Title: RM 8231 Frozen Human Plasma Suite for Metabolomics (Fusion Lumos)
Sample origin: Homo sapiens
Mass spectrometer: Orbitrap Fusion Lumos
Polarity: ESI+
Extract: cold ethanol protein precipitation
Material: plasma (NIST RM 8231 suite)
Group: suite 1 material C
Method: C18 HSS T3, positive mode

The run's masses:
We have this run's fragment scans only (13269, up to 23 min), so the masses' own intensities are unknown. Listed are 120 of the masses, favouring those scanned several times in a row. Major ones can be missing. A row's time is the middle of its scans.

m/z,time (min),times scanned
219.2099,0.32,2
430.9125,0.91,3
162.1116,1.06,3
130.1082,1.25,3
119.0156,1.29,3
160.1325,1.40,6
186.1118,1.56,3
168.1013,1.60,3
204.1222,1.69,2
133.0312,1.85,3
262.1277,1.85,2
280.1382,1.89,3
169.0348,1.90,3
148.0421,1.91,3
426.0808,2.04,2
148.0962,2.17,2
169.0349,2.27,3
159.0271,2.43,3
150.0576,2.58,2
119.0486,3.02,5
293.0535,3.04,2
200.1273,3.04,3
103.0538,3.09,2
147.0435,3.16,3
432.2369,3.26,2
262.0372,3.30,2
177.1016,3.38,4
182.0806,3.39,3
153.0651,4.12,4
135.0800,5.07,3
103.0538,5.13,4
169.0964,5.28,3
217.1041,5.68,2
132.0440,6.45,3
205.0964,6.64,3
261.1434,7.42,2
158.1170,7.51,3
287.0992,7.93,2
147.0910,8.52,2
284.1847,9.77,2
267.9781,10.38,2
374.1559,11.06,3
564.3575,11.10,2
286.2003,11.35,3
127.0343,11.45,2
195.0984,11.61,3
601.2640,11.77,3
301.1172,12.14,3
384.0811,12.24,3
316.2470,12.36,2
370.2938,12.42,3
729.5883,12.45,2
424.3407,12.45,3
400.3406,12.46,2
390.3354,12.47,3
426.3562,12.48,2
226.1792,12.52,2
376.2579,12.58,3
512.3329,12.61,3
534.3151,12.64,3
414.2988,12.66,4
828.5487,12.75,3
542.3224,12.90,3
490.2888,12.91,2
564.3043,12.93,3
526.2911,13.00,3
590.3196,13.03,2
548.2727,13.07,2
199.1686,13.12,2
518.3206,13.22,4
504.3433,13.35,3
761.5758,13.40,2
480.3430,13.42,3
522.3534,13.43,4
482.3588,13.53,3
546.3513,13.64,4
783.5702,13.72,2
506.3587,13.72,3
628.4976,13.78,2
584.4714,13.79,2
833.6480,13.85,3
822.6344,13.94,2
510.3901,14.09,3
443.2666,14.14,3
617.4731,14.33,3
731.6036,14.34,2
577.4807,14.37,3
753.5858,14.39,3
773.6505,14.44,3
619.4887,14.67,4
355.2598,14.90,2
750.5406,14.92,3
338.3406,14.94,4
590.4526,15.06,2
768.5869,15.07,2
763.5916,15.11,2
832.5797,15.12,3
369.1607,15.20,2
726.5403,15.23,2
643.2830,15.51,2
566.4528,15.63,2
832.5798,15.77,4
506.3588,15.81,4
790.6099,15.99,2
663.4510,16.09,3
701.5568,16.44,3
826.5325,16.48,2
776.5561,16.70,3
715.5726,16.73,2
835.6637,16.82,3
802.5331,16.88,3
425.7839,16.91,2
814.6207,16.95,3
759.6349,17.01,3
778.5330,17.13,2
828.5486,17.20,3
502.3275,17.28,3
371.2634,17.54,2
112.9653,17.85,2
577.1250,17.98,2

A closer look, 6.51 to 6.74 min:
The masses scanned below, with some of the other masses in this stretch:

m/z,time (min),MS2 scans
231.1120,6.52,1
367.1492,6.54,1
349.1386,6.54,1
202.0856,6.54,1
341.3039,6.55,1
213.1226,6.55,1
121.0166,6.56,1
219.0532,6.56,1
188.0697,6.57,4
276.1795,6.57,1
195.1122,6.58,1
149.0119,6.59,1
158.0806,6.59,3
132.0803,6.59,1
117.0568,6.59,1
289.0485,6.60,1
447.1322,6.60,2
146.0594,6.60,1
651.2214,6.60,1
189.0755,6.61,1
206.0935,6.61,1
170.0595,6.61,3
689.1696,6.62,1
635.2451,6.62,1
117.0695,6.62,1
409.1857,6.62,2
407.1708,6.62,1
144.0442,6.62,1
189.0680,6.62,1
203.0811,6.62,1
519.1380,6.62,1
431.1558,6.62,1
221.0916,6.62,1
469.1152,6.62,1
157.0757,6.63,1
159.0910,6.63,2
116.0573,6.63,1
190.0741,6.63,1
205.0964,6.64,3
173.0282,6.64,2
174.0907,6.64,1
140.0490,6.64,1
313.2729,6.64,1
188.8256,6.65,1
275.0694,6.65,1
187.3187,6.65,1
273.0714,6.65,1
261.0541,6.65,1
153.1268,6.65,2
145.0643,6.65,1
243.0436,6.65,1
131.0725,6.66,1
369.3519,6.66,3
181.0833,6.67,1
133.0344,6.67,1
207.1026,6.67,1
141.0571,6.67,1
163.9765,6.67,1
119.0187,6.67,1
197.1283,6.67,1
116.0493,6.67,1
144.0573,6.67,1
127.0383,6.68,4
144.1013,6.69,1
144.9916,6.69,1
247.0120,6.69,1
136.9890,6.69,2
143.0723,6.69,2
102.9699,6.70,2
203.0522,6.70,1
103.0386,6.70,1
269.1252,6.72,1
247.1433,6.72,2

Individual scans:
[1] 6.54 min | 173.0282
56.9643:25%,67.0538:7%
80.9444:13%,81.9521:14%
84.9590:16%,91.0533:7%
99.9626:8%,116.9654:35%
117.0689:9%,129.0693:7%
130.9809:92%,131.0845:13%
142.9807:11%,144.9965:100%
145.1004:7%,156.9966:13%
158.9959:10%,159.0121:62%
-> Reads as inorganic or metal-containing ion. This scan alone may not settle the call.

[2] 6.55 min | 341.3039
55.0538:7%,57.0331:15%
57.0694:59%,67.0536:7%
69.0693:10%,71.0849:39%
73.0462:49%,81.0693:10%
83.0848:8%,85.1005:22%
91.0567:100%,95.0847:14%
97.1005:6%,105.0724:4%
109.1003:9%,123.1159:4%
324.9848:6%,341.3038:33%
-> Ion formula C21H41O3+; adduct and structure open.

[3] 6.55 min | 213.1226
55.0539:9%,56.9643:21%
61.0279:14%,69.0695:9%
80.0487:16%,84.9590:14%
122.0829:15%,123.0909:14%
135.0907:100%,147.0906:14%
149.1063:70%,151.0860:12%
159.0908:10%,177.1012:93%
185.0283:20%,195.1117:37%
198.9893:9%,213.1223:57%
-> Ion formula C10H17N2O3+; adduct and structure open. Likely class: Diazines.
Peaks:
55.0539 C4H7+
61.0279 C2H5O2+
69.0695 C5H9+
80.0487 C5H6N+
122.0829 C7H10N2+•
123.0909 C7H11N2+
135.0907 C8H11N2+
147.0906 C9H11N2+
149.1063 C9H13N2+
151.0860 C8H11N2O+
159.0908 C10H11N2+
177.1012 C10H13N2O+
195.1117 C10H15N2O2+
213.1223 precursor

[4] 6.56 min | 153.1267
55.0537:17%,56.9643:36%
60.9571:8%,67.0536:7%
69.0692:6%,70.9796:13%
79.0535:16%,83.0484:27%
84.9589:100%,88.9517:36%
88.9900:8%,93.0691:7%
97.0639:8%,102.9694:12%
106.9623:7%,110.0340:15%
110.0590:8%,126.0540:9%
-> Likely formula C10H16O ([M+H]+, ion C10H17O+). Some main peaks are unassigned, so the spectrum may be mixed.

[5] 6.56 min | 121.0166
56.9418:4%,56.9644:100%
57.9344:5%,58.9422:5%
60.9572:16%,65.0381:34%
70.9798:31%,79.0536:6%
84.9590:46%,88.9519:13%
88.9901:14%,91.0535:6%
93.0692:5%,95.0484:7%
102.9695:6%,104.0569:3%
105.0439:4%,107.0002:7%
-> Likely calcium adduct ion: CaC2H9O3+.

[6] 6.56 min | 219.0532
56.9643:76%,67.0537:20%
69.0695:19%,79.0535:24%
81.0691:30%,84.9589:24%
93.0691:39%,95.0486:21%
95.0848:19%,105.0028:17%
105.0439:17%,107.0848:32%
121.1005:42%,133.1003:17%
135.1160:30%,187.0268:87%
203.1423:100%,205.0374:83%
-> Mass differences fit CH4O to 187.0268. Low-mass fragments fit 105.0439 C6H5N2+, 95.0486 C6H7O+, 81.0691 C6H9+, 79.0535 C6H7+, 69.0695 C5H9+, 67.0537 C5H7+. No formula scored well. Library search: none.

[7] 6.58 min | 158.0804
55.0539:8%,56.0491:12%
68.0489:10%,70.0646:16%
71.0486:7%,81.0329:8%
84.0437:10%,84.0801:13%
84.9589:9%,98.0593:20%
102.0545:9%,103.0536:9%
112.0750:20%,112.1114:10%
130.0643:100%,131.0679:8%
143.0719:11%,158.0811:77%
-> Ion formula C7H12NO3+; adduct and structure open.

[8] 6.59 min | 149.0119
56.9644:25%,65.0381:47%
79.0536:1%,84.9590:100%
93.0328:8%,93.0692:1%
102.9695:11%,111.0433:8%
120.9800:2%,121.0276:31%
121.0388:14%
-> Likely iron adduct ion: FeCH9N4O+. This scan alone may not settle the call.

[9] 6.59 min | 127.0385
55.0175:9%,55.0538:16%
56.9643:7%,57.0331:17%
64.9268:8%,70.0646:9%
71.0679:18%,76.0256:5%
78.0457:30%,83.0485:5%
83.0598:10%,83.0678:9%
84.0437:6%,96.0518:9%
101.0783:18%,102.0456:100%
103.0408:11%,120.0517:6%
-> Ion formula C6H7O3+; adduct and structure open. This scan alone may not settle the call. Some main peaks are unassigned, so the spectrum may be mixed.

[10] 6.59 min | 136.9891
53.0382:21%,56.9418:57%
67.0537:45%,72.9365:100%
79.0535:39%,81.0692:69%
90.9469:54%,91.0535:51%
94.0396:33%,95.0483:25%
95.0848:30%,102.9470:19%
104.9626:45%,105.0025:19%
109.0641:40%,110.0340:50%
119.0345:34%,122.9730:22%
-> Likely iron adduct ion: FeC2H9O3+.

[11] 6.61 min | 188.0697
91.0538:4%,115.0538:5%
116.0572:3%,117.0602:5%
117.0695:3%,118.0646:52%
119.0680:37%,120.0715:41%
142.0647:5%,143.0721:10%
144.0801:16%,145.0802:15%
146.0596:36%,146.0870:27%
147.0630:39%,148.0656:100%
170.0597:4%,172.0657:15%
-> Ion formula C11H10NO2+; adduct and structure open. Some main peaks are unassigned, so the spectrum may be mixed.

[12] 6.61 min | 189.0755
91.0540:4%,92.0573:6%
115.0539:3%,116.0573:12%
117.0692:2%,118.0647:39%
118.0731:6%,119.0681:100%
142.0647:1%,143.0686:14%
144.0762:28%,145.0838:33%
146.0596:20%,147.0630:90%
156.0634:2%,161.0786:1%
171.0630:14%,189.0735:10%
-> Reads as siloxane background ion.

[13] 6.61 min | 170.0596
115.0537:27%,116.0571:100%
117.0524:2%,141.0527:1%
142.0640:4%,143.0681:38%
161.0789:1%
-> Tentative composition C11H8NO+. Some main peaks are unassigned, so the spectrum may be mixed.

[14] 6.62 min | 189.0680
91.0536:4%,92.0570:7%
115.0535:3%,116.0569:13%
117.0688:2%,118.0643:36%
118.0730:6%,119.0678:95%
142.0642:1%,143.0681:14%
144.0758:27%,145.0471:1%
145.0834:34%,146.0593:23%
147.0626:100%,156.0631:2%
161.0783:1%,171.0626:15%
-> No formula scored well. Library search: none.

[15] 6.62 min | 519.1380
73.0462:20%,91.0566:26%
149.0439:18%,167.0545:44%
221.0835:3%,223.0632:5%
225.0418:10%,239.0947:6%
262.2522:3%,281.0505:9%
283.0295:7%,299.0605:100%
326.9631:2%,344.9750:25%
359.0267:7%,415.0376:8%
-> Reads as siloxane background ion.

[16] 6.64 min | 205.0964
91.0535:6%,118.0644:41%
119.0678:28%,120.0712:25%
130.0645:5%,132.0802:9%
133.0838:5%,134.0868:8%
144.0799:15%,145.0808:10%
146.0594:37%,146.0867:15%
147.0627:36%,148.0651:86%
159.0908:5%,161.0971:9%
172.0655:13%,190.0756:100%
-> Ion formula C11H13N2O2+; adduct and structure open. Some main peaks are unassigned, so the spectrum may be mixed.

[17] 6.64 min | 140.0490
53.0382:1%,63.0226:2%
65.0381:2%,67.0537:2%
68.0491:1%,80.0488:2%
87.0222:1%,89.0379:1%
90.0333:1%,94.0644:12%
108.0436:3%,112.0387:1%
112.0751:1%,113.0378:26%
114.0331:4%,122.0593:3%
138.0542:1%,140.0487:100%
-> Ion formula C10H6N+; adduct and structure open. Another ion of the same compound would help confirm this.
Peaks:
63.0226 C5H3+
113.0378 C9H5+
140.0487 precursor

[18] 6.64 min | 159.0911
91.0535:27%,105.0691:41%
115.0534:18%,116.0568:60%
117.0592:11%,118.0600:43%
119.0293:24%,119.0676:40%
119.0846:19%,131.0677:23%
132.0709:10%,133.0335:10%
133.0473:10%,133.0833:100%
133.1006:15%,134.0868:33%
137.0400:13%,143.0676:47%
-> Ion formula C10H11N2+; adduct and structure open. This scan alone may not settle the call. Some main peaks are unassigned, so the spectrum may be mixed.

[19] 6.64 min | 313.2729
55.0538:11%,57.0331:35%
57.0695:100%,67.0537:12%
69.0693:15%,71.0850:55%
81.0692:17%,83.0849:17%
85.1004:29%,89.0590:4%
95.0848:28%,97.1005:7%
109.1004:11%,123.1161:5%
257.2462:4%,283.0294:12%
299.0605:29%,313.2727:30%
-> Tentatively the lipid MG 16:0 (C19H38O4, [M+H-H2O]+).
Peaks:
55.0538 C4H7+
57.0331 C3H5O+
57.0695 C4H9+
67.0537 C5H7+
69.0693 C5H9+
71.0850 C5H11+
81.0692 C6H9+
83.0849 C6H11+
85.1004 C6H13+
95.0848 C7H11+
97.1005 C7H13+
109.1004 C8H13+
123.1161 C9H15+
257.2462 C16H33O2+
313.2727 precursor

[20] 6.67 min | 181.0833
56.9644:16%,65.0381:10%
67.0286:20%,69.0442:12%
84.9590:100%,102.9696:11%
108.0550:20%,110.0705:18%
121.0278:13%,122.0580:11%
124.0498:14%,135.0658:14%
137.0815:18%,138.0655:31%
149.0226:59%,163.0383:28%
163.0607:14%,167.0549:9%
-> Tentative composition C8H14NaO3+. This spectrum alone may not be enough to confirm it. Some main peaks are unassigned, so the spectrum may be mixed.

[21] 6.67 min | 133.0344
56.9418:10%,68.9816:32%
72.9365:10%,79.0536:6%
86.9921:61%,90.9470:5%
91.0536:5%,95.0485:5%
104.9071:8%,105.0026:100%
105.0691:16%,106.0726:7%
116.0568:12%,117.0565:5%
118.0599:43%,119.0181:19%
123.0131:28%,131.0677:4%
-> Likely magnesium adduct ion: MgC3H9O4+.

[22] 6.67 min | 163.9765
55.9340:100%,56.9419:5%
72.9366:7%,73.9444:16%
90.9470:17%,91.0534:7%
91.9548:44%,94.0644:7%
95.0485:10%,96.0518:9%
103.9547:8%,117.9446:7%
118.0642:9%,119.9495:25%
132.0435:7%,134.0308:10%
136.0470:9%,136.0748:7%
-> Reads as inorganic or metal-containing ion.

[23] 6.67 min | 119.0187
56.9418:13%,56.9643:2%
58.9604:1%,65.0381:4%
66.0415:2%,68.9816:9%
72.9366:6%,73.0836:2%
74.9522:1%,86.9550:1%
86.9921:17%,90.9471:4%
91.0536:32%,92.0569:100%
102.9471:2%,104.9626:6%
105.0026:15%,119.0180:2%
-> Likely magnesium adduct ion: MgC2H7O4+. This scan alone may not settle the call.

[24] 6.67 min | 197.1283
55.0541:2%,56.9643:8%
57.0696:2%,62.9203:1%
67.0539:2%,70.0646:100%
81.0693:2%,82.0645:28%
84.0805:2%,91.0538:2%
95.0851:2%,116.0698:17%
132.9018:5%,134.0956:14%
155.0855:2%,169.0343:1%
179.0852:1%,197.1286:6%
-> Likely formula C10H16N2O2 ([M+H]+, ion C10H17N2O2+). Likely class: Carboxylic acids and derivatives.
Peaks:
70.0646 C4H8N+
82.0645 C5H8N+
116.0698 C5H10NO2+
134.0956 C9H12N+
197.1286 precursor

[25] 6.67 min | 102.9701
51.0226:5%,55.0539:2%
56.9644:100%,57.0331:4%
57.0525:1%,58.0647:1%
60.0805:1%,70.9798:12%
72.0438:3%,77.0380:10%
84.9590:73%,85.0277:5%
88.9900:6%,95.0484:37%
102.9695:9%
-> Likely calcium adduct ion: CaCH3O3+.

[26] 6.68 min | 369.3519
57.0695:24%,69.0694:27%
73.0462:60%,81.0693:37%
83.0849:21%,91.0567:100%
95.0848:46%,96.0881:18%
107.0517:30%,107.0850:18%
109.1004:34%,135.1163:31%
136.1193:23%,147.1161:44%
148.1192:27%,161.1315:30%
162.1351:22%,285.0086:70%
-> Reads as siloxane background ion. This scan alone may not settle the call.

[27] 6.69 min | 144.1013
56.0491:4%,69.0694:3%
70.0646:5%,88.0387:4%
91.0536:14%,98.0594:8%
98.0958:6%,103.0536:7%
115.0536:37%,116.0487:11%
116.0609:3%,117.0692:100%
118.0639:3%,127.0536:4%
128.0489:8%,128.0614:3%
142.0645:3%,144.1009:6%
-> Ion formula C7H14NO2+; adduct and structure open. This scan alone may not settle the call.

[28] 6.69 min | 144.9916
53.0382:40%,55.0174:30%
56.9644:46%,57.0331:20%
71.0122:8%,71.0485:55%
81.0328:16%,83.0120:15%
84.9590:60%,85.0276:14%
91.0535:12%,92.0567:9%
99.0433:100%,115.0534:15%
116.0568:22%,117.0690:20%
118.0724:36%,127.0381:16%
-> Low-mass fragments fit 83.0120 C4H3O2+, 71.0122 C3H3O2+. No formula scored well. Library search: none.

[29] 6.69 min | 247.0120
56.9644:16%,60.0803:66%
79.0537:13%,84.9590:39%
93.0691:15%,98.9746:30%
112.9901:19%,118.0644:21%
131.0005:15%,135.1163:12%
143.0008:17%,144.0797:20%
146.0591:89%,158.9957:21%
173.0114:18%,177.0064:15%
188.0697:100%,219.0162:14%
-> Likely calcium adduct ion: CaC8H10NO4Na+.

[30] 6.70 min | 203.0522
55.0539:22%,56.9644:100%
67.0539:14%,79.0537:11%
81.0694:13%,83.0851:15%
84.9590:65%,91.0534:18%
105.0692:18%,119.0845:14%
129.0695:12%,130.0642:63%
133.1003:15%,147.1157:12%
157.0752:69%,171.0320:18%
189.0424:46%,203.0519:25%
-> Low-mass fragments fit 157.0752 C10H9N2+, 130.0642 C9H8N+, 105.0692 C8H9+, 91.0534 C7H7+, 79.0537 C6H7+. Possible markers: 130.0642 (indole methylene), 91.0534 (benzyl or tropylium). No formula scored well. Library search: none.

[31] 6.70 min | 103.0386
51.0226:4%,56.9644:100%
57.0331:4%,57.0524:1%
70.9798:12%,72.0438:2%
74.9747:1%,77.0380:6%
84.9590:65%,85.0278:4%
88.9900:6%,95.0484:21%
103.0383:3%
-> Tentative composition C4H7O3+. This spectrum alone may not be enough to confirm it. Some main peaks are unassigned, so the spectrum may be mixed.

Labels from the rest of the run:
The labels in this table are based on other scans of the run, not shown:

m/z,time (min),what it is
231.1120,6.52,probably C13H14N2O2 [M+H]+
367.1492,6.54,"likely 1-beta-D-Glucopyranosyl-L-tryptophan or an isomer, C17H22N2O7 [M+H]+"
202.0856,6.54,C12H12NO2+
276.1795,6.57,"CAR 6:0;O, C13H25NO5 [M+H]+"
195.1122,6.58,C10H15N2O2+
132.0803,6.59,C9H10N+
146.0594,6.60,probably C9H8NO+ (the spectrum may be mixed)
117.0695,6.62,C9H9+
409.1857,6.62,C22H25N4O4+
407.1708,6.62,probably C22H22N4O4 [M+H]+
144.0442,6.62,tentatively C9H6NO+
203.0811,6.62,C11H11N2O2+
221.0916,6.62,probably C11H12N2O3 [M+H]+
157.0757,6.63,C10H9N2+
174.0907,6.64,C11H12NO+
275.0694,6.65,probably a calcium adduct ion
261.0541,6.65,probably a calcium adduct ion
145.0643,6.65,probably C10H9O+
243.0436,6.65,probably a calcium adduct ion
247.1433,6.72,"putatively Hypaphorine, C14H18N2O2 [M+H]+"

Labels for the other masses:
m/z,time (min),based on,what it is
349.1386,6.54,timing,probably [M+H-H2O]+ of the molecule that gives 367.1492 (likely 1-beta-D-Glucopyranosyl-L-tryptophan or an isomer)
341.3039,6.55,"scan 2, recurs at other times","probably C21H41O3+ (perhaps background, or a peak's tail)"
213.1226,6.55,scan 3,C10H17N2O3+
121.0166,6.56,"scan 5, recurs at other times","probably a calcium adduct ion (perhaps background, or a peak's tail)"
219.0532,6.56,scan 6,unlabelled
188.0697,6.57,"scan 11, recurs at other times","probably C11H10NO2+ (the spectrum may be mixed) (perhaps background, or a peak's tail)"
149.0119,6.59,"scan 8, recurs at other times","probably an iron adduct ion (perhaps background, or a peak's tail)"
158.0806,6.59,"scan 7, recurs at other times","probably C7H12NO3+ (perhaps background, or a peak's tail)"
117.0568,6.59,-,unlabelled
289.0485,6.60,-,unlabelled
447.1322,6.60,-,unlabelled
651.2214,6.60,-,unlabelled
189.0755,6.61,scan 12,probably a siloxane background ion
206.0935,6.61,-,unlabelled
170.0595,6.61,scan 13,tentatively C11H8NO+ (the spectrum may be mixed)
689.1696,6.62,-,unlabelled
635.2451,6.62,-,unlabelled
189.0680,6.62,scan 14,unlabelled
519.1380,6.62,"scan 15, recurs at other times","probably a siloxane background ion (perhaps background, or a peak's tail)"
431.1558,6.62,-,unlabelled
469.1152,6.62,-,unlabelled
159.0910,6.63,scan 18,probably C10H11N2+ (the spectrum may be mixed)
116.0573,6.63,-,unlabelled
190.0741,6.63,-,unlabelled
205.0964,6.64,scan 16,probably C11H13N2O2+ (the spectrum may be mixed)
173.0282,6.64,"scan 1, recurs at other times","probably an inorganic or metal-containing ion (perhaps background, or a peak's tail)"
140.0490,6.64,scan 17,probably C10H6N+
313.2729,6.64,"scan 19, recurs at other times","tentatively MG 16:0, C19H38O4 [M+H-H2O]+ (perhaps background, or a peak's tail)"
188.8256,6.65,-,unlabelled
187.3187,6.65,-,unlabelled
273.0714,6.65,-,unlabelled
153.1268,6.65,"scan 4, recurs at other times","probably C10H16O [M+H]+ (the spectrum may be mixed) (perhaps background, or a peak's tail)"
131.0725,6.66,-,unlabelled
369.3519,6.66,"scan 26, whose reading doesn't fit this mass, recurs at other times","unlabelled (perhaps background, or a peak's tail)"
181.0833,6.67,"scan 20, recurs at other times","tentatively C8H14NaO3+ (the spectrum may be mixed) (perhaps background, or a peak's tail)"
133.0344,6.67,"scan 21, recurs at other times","probably a magnesium adduct ion (perhaps background, or a peak's tail)"
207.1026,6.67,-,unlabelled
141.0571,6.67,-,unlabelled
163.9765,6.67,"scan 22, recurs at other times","probably an inorganic or metal-containing ion (perhaps background, or a peak's tail)"
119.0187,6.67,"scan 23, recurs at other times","probably a magnesium adduct ion (perhaps background, or a peak's tail)"
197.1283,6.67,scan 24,probably C10H16N2O2 [M+H]+
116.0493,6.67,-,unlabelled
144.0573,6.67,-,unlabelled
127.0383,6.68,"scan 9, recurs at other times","probably C6H7O3+ (the spectrum may be mixed) (perhaps background, or a peak's tail)"
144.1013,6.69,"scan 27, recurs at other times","probably C7H14NO2+ (perhaps background, or a peak's tail)"
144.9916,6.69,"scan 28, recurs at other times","unlabelled (perhaps background, or a peak's tail)"
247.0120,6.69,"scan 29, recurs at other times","probably a calcium adduct ion (perhaps background, or a peak's tail)"
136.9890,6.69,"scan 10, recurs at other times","probably an iron adduct ion (perhaps background, or a peak's tail)"
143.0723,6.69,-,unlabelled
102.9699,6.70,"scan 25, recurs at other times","probably a calcium adduct ion (perhaps background, or a peak's tail)"
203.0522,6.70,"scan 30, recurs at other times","unlabelled (perhaps background, or a peak's tail)"
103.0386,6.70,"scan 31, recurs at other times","tentatively C4H7O3+ (the spectrum may be mixed) (perhaps background, or a peak's tail)"
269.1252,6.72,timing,probably [M+Na]+ of the molecule that gives 247.1433 (putatively Hypaphorine)

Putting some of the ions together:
- At 6.54 min, 2 masses probably come from one molecule, likely 1-beta-D-Glucopyranosyl-L-tryptophan or an isomer (C17H22N2O7): 367.1492 [M+H]+ and 349.1386 [M+H-H2O]+.
- At 6.72 min, 2 masses probably come from one molecule, putatively Hypaphorine (C14H18N2O2): 247.1433 [M+H]+ and 269.1252 [M+Na]+.